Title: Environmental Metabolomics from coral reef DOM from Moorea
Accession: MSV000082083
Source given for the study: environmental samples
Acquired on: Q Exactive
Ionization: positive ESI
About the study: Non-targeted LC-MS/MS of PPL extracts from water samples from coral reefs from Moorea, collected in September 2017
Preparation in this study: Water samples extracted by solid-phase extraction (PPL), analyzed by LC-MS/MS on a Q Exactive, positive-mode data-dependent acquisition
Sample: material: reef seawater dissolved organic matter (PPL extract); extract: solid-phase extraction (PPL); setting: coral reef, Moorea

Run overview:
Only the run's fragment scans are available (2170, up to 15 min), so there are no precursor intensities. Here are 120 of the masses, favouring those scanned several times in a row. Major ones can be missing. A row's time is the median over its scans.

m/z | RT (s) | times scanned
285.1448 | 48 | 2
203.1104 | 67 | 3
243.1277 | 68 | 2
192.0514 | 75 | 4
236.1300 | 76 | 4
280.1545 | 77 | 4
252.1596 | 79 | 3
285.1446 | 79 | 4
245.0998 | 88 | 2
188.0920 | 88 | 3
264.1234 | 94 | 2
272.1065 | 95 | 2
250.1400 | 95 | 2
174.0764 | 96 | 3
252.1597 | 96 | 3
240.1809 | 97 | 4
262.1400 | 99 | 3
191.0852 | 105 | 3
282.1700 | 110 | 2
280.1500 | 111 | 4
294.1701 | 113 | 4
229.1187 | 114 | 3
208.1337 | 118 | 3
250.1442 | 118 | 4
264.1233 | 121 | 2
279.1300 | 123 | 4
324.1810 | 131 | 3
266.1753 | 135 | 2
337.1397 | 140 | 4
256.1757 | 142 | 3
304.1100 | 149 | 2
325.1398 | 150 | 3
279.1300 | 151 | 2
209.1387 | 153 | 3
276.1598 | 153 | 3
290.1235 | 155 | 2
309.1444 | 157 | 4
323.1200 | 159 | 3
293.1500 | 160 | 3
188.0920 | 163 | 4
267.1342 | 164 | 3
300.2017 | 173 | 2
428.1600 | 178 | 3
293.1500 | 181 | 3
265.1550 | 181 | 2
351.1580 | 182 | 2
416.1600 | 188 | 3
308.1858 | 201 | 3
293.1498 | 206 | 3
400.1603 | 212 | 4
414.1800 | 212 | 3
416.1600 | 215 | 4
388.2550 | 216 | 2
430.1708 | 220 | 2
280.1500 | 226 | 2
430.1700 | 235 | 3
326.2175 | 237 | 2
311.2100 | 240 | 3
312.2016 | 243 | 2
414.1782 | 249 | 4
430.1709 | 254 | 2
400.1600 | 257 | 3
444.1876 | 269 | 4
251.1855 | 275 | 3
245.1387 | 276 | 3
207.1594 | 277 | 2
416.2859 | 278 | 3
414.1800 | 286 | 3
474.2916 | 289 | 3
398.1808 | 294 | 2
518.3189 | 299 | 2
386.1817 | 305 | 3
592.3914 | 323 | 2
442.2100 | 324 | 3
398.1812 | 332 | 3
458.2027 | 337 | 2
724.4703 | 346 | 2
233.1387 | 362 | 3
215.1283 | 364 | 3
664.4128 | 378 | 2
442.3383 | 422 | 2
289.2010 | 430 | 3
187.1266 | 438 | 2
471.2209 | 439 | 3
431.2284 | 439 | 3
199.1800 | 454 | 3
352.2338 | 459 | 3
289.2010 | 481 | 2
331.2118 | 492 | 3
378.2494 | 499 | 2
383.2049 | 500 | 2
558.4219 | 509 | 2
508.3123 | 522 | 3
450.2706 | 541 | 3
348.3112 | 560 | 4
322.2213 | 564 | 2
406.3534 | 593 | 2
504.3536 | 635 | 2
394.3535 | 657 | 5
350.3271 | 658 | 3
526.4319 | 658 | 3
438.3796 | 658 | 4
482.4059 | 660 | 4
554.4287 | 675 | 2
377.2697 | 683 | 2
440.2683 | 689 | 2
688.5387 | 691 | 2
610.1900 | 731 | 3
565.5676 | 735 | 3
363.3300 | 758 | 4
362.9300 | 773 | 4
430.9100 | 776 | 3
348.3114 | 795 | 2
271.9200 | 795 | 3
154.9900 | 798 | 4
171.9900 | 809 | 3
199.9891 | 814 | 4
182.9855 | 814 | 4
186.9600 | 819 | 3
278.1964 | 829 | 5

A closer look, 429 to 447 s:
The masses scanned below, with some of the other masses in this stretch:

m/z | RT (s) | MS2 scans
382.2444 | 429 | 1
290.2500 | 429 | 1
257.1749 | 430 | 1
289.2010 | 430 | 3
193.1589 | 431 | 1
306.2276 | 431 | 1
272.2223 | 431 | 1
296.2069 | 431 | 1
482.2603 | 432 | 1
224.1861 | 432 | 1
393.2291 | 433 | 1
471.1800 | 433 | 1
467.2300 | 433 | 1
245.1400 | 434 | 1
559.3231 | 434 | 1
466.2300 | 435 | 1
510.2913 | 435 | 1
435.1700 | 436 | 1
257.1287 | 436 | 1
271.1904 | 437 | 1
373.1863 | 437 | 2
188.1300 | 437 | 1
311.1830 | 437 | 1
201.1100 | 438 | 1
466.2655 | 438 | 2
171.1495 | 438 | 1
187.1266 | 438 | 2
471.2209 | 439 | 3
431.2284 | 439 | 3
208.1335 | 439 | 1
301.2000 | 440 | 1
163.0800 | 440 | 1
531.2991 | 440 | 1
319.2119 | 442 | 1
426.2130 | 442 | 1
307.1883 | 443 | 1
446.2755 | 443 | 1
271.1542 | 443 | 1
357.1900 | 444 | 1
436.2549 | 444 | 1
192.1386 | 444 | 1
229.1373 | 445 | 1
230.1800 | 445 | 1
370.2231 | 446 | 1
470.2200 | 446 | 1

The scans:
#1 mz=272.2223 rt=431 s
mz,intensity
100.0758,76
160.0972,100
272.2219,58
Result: Likely formula C15H29NO3 ([M+H]+, ion C15H30NO3+).
Peaks: 100.0758: C5H10NO+ | 160.0972: C7H14NO3+ | 272.2219: precursor

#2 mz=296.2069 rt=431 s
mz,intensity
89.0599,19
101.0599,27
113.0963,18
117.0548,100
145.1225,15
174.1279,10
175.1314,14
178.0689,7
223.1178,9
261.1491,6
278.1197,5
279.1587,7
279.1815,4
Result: Likely formula C13H26O6 ([M+NH4]+, ion C13H30NO6+).
Peaks: 89.0599: C4H9O2+ | 101.0599: C5H9O2+ | 113.0963: C7H13O+ | 117.0548: C5H9O3+ | 145.1225: C8H17O2+ | 223.1178: C9H19O6+ loss of C4H11N | 279.1815: C13H27O6+ loss of NH3
Possible structures for C13H26O6 [M+NH4]+ (probability): methyl 2-[2-[2-(2-butoxyethoxy)ethoxy]ethoxy]acetate, CCCCOCCOCCOCCOCC(=O)OC (0.44) | 3-[2-[2-(2-butoxyethoxy)ethoxy]ethoxy]propanoic acid, CCCCOCCOCCOCCOCCC(=O)O (0.03) | not listed (0.53)

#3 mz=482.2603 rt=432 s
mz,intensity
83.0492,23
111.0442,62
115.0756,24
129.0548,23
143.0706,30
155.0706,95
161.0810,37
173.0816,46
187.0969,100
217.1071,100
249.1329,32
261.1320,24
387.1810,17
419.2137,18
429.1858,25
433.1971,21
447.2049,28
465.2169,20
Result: Likely formula C21H36O11 ([M+NH4]+, ion C21H40NO11+).
Peaks: 83.0492: C5H7O+ | 111.0442: C6H7O2+ | 115.0756: C6H11O2+ | 129.0548: C6H9O3+ | 143.0706: C7H11O3+ | 155.0706: C8H11O3+ | 161.0810: C7H13O4+ | 173.0816: C8H13O4+ | 187.0969: C9H15O4+ | 217.1071: C10H17O5+ | 249.1329: C11H21O6+

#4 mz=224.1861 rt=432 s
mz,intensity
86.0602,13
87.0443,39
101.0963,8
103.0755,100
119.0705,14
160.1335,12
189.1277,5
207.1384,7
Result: Likely formula C10H22O4 ([M+NH4]+, ion C10H26NO4+).
Peaks: 87.0443: C4H7O2+ | 101.0963: C6H13O+ | 103.0755: C5H11O2+ | 119.0705: C5H11O3+ | 160.1335: C8H18NO2+
Possible structures for C10H22O4 [M+NH4]+ (probability): 1-[2-(2,2-dimethoxyethoxy)ethoxy]butane, CCCCOCCOCC(OC)OC (0.19) | not listed (0.81)

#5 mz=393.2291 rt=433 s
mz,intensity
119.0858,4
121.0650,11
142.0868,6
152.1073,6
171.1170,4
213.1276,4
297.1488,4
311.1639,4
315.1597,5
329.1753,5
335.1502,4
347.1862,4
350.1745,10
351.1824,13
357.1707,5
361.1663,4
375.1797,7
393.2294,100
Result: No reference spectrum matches. Ranked ion formulas (unconfirmed): C23H29N4O2+ 0.31. Losses from the precursor: C3H6 to 351.1824, C2H6O to 347.1862. Fragments with one fitting formula: 171.1170 C13H15+, 152.1073 C9H14NO+, 142.0868 C7H12NO2+, 121.0650 C8H9O+, 119.0858 C9H11+.

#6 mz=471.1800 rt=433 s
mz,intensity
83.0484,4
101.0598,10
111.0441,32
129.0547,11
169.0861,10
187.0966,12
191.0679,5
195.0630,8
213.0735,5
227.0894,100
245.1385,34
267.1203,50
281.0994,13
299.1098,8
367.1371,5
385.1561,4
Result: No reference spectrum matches. No confident formula. Fragments with one fitting formula: 129.0547 C6H9O3+, 111.0441 C6H7O2+, 101.0598 C5H9O2+.

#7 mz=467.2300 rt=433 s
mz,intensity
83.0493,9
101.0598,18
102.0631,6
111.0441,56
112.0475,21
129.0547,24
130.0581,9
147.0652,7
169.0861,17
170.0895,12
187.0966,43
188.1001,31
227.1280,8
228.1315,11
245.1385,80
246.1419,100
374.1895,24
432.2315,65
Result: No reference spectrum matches. No confident formula. Fragments with one fitting formula: 147.0652 C6H11O4+, 129.0547 C6H9O3+, 111.0441 C6H7O2+, 101.0598 C5H9O2+, 83.0493 C5H7O+.

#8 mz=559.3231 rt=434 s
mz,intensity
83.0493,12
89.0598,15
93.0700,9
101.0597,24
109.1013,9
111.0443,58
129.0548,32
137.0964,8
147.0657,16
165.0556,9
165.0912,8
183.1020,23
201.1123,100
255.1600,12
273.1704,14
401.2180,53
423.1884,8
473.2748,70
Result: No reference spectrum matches. No confident formula. Fragments with one fitting formula: 147.0657 C6H11O4+, 137.0964 C9H13O+, 129.0548 C6H9O3+, 111.0443 C6H7O2+, 109.1013 C8H13+, 101.0597 C5H9O2+, 93.0700 C7H9+, 89.0598 C4H9O2+, 83.0493 C5H7O+.

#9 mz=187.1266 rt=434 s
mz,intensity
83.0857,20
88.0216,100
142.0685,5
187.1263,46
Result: [M+H]+ of C9H18N2S, probably 3-cyclohexyl-1,1-dimethylthiourea, CN(C)C(=S)NC1CCCCC1.
Peaks: 83.0857: C6H11+ (piece *C1CCCCC1) | 88.0216: C3H6NS+ loss of C6H13N | 142.0685: C7H12NS+ loss of C2H7N | 187.1263: precursor
Possible structures for C9H18N2S [M+H]+ (probability): 3-cyclohexyl-1,1-dimethylthiourea, CN(C)C(=S)NC1CCCCC1 (0.76) | not listed (0.24)

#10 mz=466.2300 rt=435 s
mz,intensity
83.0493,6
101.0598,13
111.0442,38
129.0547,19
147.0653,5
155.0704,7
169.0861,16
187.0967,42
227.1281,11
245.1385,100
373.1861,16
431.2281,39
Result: Tentative composition C20H36NO11+.
Peaks: 83.0493: C5H7O+ | 101.0598: C5H9O2+ | 111.0442: C6H7O2+ | 129.0547: C6H9O3+ | 147.0653: C6H11O4+ | 155.0704: C8H11O3+ | 169.0861: C9H13O3+ | 187.0967: C9H15O4+ | 227.1281: C12H19O4+ | 245.1385: C12H21O5+ | 373.1861: C18H29O8+ loss of C2H7NO3
Possible structures for C20H32O11 [M+NH4]+ (probability): CC(O)CC(=O)OC(C)CC(=O)OC(C)CC(=O)OC(C)CC(=O)OC(C)CC(=O)O (0.36) | not listed (0.64)

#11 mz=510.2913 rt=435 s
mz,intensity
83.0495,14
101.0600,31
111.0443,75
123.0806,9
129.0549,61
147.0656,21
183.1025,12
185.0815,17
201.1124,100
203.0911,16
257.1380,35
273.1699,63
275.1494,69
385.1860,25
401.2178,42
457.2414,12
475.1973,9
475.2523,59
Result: Likely formula C23H40O11 ([M+NH4]+, ion C23H44NO11+).
Peaks: 83.0495: C5H7O+ | 101.0600: C5H9O2+ | 111.0443: C6H7O2+ | 123.0806: C8H11O+ | 129.0549: C6H9O3+ | 147.0656: C6H11O4+ | 183.1025: C10H15O3+ | 185.0815: C9H13O4+ | 201.1124: C10H17O4+ | 203.0911: C9H15O5+ | 257.1380: C13H21O5+ | 273.1699: C14H25O5+ | 275.1494: C13H23O6+ | 401.2178: C20H33O8+

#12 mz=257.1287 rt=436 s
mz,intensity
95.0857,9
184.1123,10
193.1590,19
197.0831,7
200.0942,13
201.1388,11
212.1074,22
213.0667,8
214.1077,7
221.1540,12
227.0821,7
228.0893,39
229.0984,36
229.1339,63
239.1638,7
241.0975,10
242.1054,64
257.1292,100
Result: The ion is C15H17N2O2+.
Peaks: 95.0857: C7H11+ | 184.1123: C13H14N+ loss of C2H3NO2 | 197.0831: C13H11NO+• | 200.0942: C12H12N2O+• | 201.1388: C13H17N2+ loss of C2O2 | 212.1074: C14H14NO+ loss of CH3NO | 213.0667: C12H9N2O2+ loss of C3H8 | 227.0821: C13H11N2O2+ loss of C2H6 | 228.0893: C13H12N2O2+• | 229.0984: C13H13N2O2+ loss of C2H4 | 229.1339: C14H17N2O+ loss of CO | 241.0975: C14H13N2O2+ loss of CH4 | 242.1054: C14H14N2O2+• | 257.1292: precursor

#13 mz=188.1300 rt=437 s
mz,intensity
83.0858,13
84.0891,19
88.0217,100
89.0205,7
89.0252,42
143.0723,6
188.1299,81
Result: [M+H]+ of C9H18N2S, probably 3-cyclohexyl-1,1-dimethylthiourea, CN(C)C(=S)NC1CCCCC1. The selected precursor is its M+1 isotope peak.

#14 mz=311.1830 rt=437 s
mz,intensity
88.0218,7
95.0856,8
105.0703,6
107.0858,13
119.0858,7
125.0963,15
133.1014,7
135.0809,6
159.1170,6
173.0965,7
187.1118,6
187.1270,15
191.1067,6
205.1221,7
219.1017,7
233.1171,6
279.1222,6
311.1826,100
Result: Likely formula C15H28O5 ([M+Na]+, ion C15H28NaO5+). This ion alone may not settle the call.
Peaks: 95.0856: C7H11+ | 105.0703: C8H9+ | 107.0858: C8H11+ | 119.0858: C9H11+ | 125.0963: C8H13O+ | 133.1014: C10H13+ | 135.0809: C9H11O+ | 159.1170: C12H15+ | 173.0965: C12H13O+ | 187.1118: C13H15O+ | 191.1067: C12H15O2+ | 205.1221: C13H17O2+ | 311.1826: precursor

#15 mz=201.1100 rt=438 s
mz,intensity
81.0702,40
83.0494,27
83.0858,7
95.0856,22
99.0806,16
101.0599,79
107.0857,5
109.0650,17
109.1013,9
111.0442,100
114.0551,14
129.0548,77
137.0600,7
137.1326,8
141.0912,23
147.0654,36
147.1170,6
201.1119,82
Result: Possibly a dimer of the ion at 101.0599. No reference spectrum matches. No confident formula. Fragments with one fitting formula: 129.0548 C6H9O3+.

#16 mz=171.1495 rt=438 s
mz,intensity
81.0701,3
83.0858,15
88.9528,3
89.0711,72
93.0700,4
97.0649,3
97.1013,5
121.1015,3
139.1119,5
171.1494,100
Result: Likely formula C9H18N2O ([M+H]+, ion C9H19N2O+).
Peaks: 81.0701: C6H9+ loss of C3H10N2O | 83.0858: C6H11+ loss of C3H8N2O | 89.0711: C3H9N2O+ loss of C6H10 | 93.0700: C7H9+ | 97.0649: C6H9O+ loss of C3H10N2 | 97.1013: C7H13+ loss of C2H6N2O | 171.1494: precursor
Possible structures for C9H18N2O [M+H]+ (probability): 3-Cyclohexyl-1,1-dimethylurea, CN(C)C(=O)NC1CCCCC1 (0.14) | 1-Cyclohexyl-3-ethylurea, CCNC(=O)NC1CCCCC1 (0.05) | not listed (0.81)

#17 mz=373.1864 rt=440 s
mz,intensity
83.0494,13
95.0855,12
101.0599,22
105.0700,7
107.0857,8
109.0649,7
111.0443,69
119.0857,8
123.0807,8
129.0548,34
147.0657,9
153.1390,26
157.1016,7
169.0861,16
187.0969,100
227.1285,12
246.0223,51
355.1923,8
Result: The ion is C18H29O8+. A better scan would help confirm this.
Peaks: 83.0494: C5H7O+ | 95.0855: C7H11+ | 101.0599: C5H9O2+ | 105.0700: C8H9+ | 107.0857: C8H11+ | 109.0649: C7H9O+ | 111.0443: C6H7O2+ | 119.0857: C9H11+ | 123.0807: C8H11O+ | 129.0548: C6H9O3+ | 147.0657: C6H11O4+ | 157.1016: C12H13+ | 169.0861: C9H13O3+ | 187.0969: C9H15O4+ | 227.1285: C12H19O4+

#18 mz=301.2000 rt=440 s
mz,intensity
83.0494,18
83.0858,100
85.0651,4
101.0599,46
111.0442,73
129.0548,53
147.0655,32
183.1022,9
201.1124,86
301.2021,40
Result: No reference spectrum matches. No confident formula. Fragments with one fitting formula: 147.0655 C6H11O4+, 129.0548 C6H9O3+, 111.0442 C6H7O2+, 101.0599 C5H9O2+, 83.0858 C6H11+, 83.0494 C5H7O+.

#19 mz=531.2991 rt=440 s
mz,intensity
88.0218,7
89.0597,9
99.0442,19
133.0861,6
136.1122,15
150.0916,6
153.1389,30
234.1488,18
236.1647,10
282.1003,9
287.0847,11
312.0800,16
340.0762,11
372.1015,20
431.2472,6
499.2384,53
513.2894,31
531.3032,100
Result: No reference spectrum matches. No confident formula. Losses from the precursor: H2O to 513.2894. Fragments with one fitting formula: 153.1389 C9H17N2+, 150.0916 C9H12NO+, 136.1122 C9H14N+, 133.0861 C6H13O3+, 99.0442 C5H7O2+, 89.0597 C4H9O2+.

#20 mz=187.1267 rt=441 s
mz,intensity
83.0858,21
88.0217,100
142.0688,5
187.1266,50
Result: [M+H]+ of C9H18N2S, probably 3-cyclohexyl-1,1-dimethylthiourea, CN(C)C(=S)NC1CCCCC1.
Peaks: 83.0858: C6H11+ (piece *C1CCCCC1) | 88.0217: C3H6NS+ loss of C6H13N | 142.0688: C7H12NS+ loss of C2H7N | 187.1266: precursor
Possible structures for C9H18N2S [M+H]+ (probability): 3-cyclohexyl-1,1-dimethylthiourea, CN(C)C(=S)NC1CCCCC1 (0.75) | not listed (0.25)

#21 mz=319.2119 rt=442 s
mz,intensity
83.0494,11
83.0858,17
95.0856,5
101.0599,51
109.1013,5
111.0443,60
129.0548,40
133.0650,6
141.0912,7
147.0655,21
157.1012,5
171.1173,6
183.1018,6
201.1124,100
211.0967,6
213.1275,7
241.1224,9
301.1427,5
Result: Likely formula C16H30O6 ([M+H]+, ion C16H31O6+). Likely class: Fatty Acyls.
Peaks: 83.0494: C5H7O+ | 83.0858: C6H11+ | 95.0856: C7H11+ | 101.0599: C5H9O2+ | 109.1013: C8H13+ | 111.0443: C6H7O2+ | 129.0548: C6H9O3+ | 133.0650: C9H9O+ | 141.0912: C8H13O2+ | 147.0655: C6H11O4+ | 157.1012: C12H13+ | 171.1173: C13H15+ | 201.1124: C10H17O4+
Possible structures for C16H30O6 [M+H]+ (probability): 6-O-(4-hydroxybutyl) 1-O-(6-hydroxyhexyl) hexanedioate, O=C(CCCCC(=O)OCCCCCCO)OCCCCO (0.11) | not listed (0.89)

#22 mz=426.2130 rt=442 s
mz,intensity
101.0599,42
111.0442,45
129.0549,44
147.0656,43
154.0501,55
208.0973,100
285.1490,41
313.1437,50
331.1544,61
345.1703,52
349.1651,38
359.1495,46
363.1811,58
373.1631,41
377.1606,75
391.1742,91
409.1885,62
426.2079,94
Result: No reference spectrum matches. No confident formula. Fragments with one fitting formula: 154.0501 C7H8NO3+, 147.0656 C6H11O4+, 129.0549 C6H9O3+, 111.0442 C6H7O2+, 101.0599 C5H9O2+.

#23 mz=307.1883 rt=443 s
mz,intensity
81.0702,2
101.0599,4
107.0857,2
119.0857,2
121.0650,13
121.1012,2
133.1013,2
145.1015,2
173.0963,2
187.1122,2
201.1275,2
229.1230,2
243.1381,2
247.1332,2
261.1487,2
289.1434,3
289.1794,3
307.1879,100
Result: The ion is C16H28NaO4+. This ion alone may not settle the call.
Peaks: 81.0702: C6H9+ | 101.0599: C5H9O2+ | 107.0857: C8H11+ | 119.0857: C9H11+ | 121.0650: C8H9O+ | 121.1012: C9H13+ | 133.1013: C10H13+ | 145.1015: C11H13+ | 187.1122: C13H15O+ | 201.1275: C14H17O+ | 307.1879: precursor

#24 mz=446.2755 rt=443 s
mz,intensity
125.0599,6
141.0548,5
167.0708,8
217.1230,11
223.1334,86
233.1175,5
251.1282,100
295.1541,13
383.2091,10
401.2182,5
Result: Tentative composition C22H40NO8+. Much of the strong signal is not assigned to this ion.

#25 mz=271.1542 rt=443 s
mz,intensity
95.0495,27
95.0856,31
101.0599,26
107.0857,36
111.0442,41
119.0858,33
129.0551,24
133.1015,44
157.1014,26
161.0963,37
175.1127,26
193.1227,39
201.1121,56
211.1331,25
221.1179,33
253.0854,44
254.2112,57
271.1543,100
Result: Likely formula C14H22O5 ([M+H]+, ion C14H23O5+). A better scan would help confirm this.
Peaks: 95.0495: C6H7O+ | 95.0856: C7H11+ | 101.0599: C5H9O2+ | 107.0857: C8H11+ | 111.0442: C6H7O2+ | 119.0858: C9H11+ | 129.0551: C6H9O3+ | 133.1015: C10H13+ | 157.1014: C12H13+ | 161.0963: C11H13O+ | 175.1127: C12H15O+ | 193.1227: C12H17O2+ loss of C2H6O3 | 201.1121: C10H17O4+ loss of C4H6O | 211.1331: C12H19O3+ loss of C2H4O2 | 221.1179: C13H17O3+ | 271.1543: precursor

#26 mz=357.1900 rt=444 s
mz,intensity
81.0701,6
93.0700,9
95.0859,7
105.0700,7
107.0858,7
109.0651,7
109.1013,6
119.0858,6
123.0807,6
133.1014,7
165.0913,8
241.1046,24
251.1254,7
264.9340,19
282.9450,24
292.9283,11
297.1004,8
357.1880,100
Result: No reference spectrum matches. No confident formula. Fragments with one fitting formula: 133.1014 C10H13+, 123.0807 C8H11O+, 119.0858 C9H11+, 109.1013 C8H13+, 109.0651 C7H9O+, 107.0858 C8H11+, 105.0700 C8H9+, 95.0859 C7H11+, 93.0700 C7H9+, 81.0701 C6H9+.

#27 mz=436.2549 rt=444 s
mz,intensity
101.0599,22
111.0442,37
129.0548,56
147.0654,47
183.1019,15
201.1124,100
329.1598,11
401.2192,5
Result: [M+NH4]+ of C20H34O9, probably (AA-BD)2 linear, O=C(O)CCCCC(=O)OCCCCOC(=O)CCCCC(=O)OCCCCO. Likely class: Hydroxy acids and derivatives.
Peaks: 101.0599: C5H9O2+ (piece *CCCCC(=O)O) | 111.0442: C6H7O2+ | 129.0548: C6H9O3+ | 147.0654: C6H11O4+ (piece *OC(=O)CCCCC(=O)O) | 183.1019: C10H15O3+ | 201.1124: C10H17O4+
Possible structures for C20H34O9 [M+NH4]+ (probability): (AA-BD)2 linear, O=C(O)CCCCC(=O)OCCCCOC(=O)CCCCC(=O)OCCCCO (0.82) | not listed (0.18)

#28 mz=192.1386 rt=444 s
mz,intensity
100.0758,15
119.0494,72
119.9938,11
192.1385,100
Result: [M+H]+ of C12H17NO, probably DEET, CCN(CC)C(=O)c1cccc(C)c1. Likely class: Benzene and substituted derivatives.
Peaks: 100.0758: C5H10NO+ (piece *C(=O)N(CC)CC) | 119.0494: C8H7O+ (piece *C(=O)c1cccc(C)c1) | 192.1385: precursor
Possible structures for C12H17NO [M+H]+ (probability): DEET, CCN(CC)C(=O)c1cccc(C)c1 (0.78) | not listed (0.22)

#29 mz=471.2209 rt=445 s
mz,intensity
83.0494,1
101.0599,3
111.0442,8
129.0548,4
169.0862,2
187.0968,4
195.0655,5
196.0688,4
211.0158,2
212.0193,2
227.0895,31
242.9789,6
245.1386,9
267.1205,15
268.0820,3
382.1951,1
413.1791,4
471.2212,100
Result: Likely formula C21H36O10 ([M+Na]+, ion C21H36NaO10+).
Peaks: 83.0494: C5H7O+ | 101.0599: C5H9O2+ | 111.0442: C6H7O2+ | 129.0548: C6H9O3+ | 169.0862: C9H13O3+ | 187.0968: C9H15O4+ | 195.0655: C10H11O4+ | 227.0895: C9H16NaO5+ | 245.1386: C12H21O5+ | 267.1205: C12H20NaO5+ | 413.1791: C18H30NaO9+ loss of C3H6O | 471.2212: precursor

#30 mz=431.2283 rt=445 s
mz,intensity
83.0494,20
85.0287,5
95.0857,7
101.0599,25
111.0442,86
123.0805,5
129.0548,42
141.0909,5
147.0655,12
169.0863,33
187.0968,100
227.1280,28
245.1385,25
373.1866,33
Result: The ion is C21H35O9+.
Peaks: 83.0494: C5H7O+ | 85.0287: C4H5O2+ | 95.0857: C7H11+ | 101.0599: C5H9O2+ | 111.0442: C6H7O2+ | 123.0805: C8H11O+ | 129.0548: C6H9O3+ | 141.0909: C8H13O2+ | 147.0655: C6H11O4+ | 169.0863: C9H13O3+ | 187.0968: C9H15O4+ | 227.1280: C12H19O4+ | 245.1385: C12H21O5+ | 373.1866: C18H29O8+ loss of C3H6O

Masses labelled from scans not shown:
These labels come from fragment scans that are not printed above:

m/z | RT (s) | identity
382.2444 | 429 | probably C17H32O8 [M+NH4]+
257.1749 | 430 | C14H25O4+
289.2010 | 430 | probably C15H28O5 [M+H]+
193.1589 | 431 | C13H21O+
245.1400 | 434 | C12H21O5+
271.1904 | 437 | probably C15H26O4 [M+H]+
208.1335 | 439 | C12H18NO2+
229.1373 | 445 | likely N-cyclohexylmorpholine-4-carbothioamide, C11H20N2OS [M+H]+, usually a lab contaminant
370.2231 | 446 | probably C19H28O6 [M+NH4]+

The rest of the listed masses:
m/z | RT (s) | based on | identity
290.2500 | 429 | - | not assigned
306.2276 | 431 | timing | probably [M+NH4]+ of the molecule that gives 289.2010 (C15H28O5)
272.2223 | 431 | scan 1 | probably C15H29NO3 [M+H]+
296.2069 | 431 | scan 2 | probably C13H26O6 [M+NH4]+
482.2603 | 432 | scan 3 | probably C21H36O11 [M+NH4]+
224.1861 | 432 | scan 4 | probably C10H22O4 [M+NH4]+
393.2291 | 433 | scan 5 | not assigned
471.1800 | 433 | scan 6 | not assigned
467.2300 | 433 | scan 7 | not assigned
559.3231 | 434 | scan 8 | not assigned
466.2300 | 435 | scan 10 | tentatively C20H36NO11+
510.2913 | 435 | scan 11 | probably C23H40O11 [M+NH4]+
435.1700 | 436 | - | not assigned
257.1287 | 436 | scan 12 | C15H17N2O2+
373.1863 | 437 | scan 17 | probably C18H29O8+
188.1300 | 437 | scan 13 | perhaps an isotope peak of C9H19N2S+
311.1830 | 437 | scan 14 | probably C15H28O5 [M+Na]+
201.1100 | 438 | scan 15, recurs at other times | not assigned (perhaps background, or a peak's tail)
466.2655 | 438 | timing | probably [M+NH4]+ of the molecule that gives 471.2209 (C21H36O10)
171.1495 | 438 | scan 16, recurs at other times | probably C9H18N2O [M+H]+ (perhaps background, or a peak's tail)
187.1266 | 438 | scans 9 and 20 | likely 3-cyclohexyl-1,1-dimethylthiourea, C9H18N2S [M+H]+
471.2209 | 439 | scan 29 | probably C21H36O10 [M+Na]+
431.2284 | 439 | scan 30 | C21H35O9+
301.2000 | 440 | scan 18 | not assigned
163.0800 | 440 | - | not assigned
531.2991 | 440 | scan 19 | not assigned
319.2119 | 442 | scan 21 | probably C16H30O6 [M+H]+
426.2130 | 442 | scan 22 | not assigned
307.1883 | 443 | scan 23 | probably C16H28NaO4+
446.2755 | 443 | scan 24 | tentatively C22H40NO8+ (the spectrum may be mixed)
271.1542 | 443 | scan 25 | probably C14H22O5 [M+H]+
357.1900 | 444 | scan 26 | not assigned
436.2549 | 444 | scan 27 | likely (AA-BD)2 linear, C20H34O9 [M+NH4]+, usually a lab contaminant
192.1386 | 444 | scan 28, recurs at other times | likely DEET, C12H17NO [M+H]+ (perhaps background, or a peak's tail)
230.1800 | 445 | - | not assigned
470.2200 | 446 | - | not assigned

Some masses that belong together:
- At 430 s, 2 masses probably come from one molecule, C15H28O5: 289.2010 [M+H]+ and 306.2276 [M+NH4]+.
- At 439 s, 2 masses probably come from one molecule, C21H36O10: 471.2209 [M+Na]+ and 466.2655 [M+NH4]+.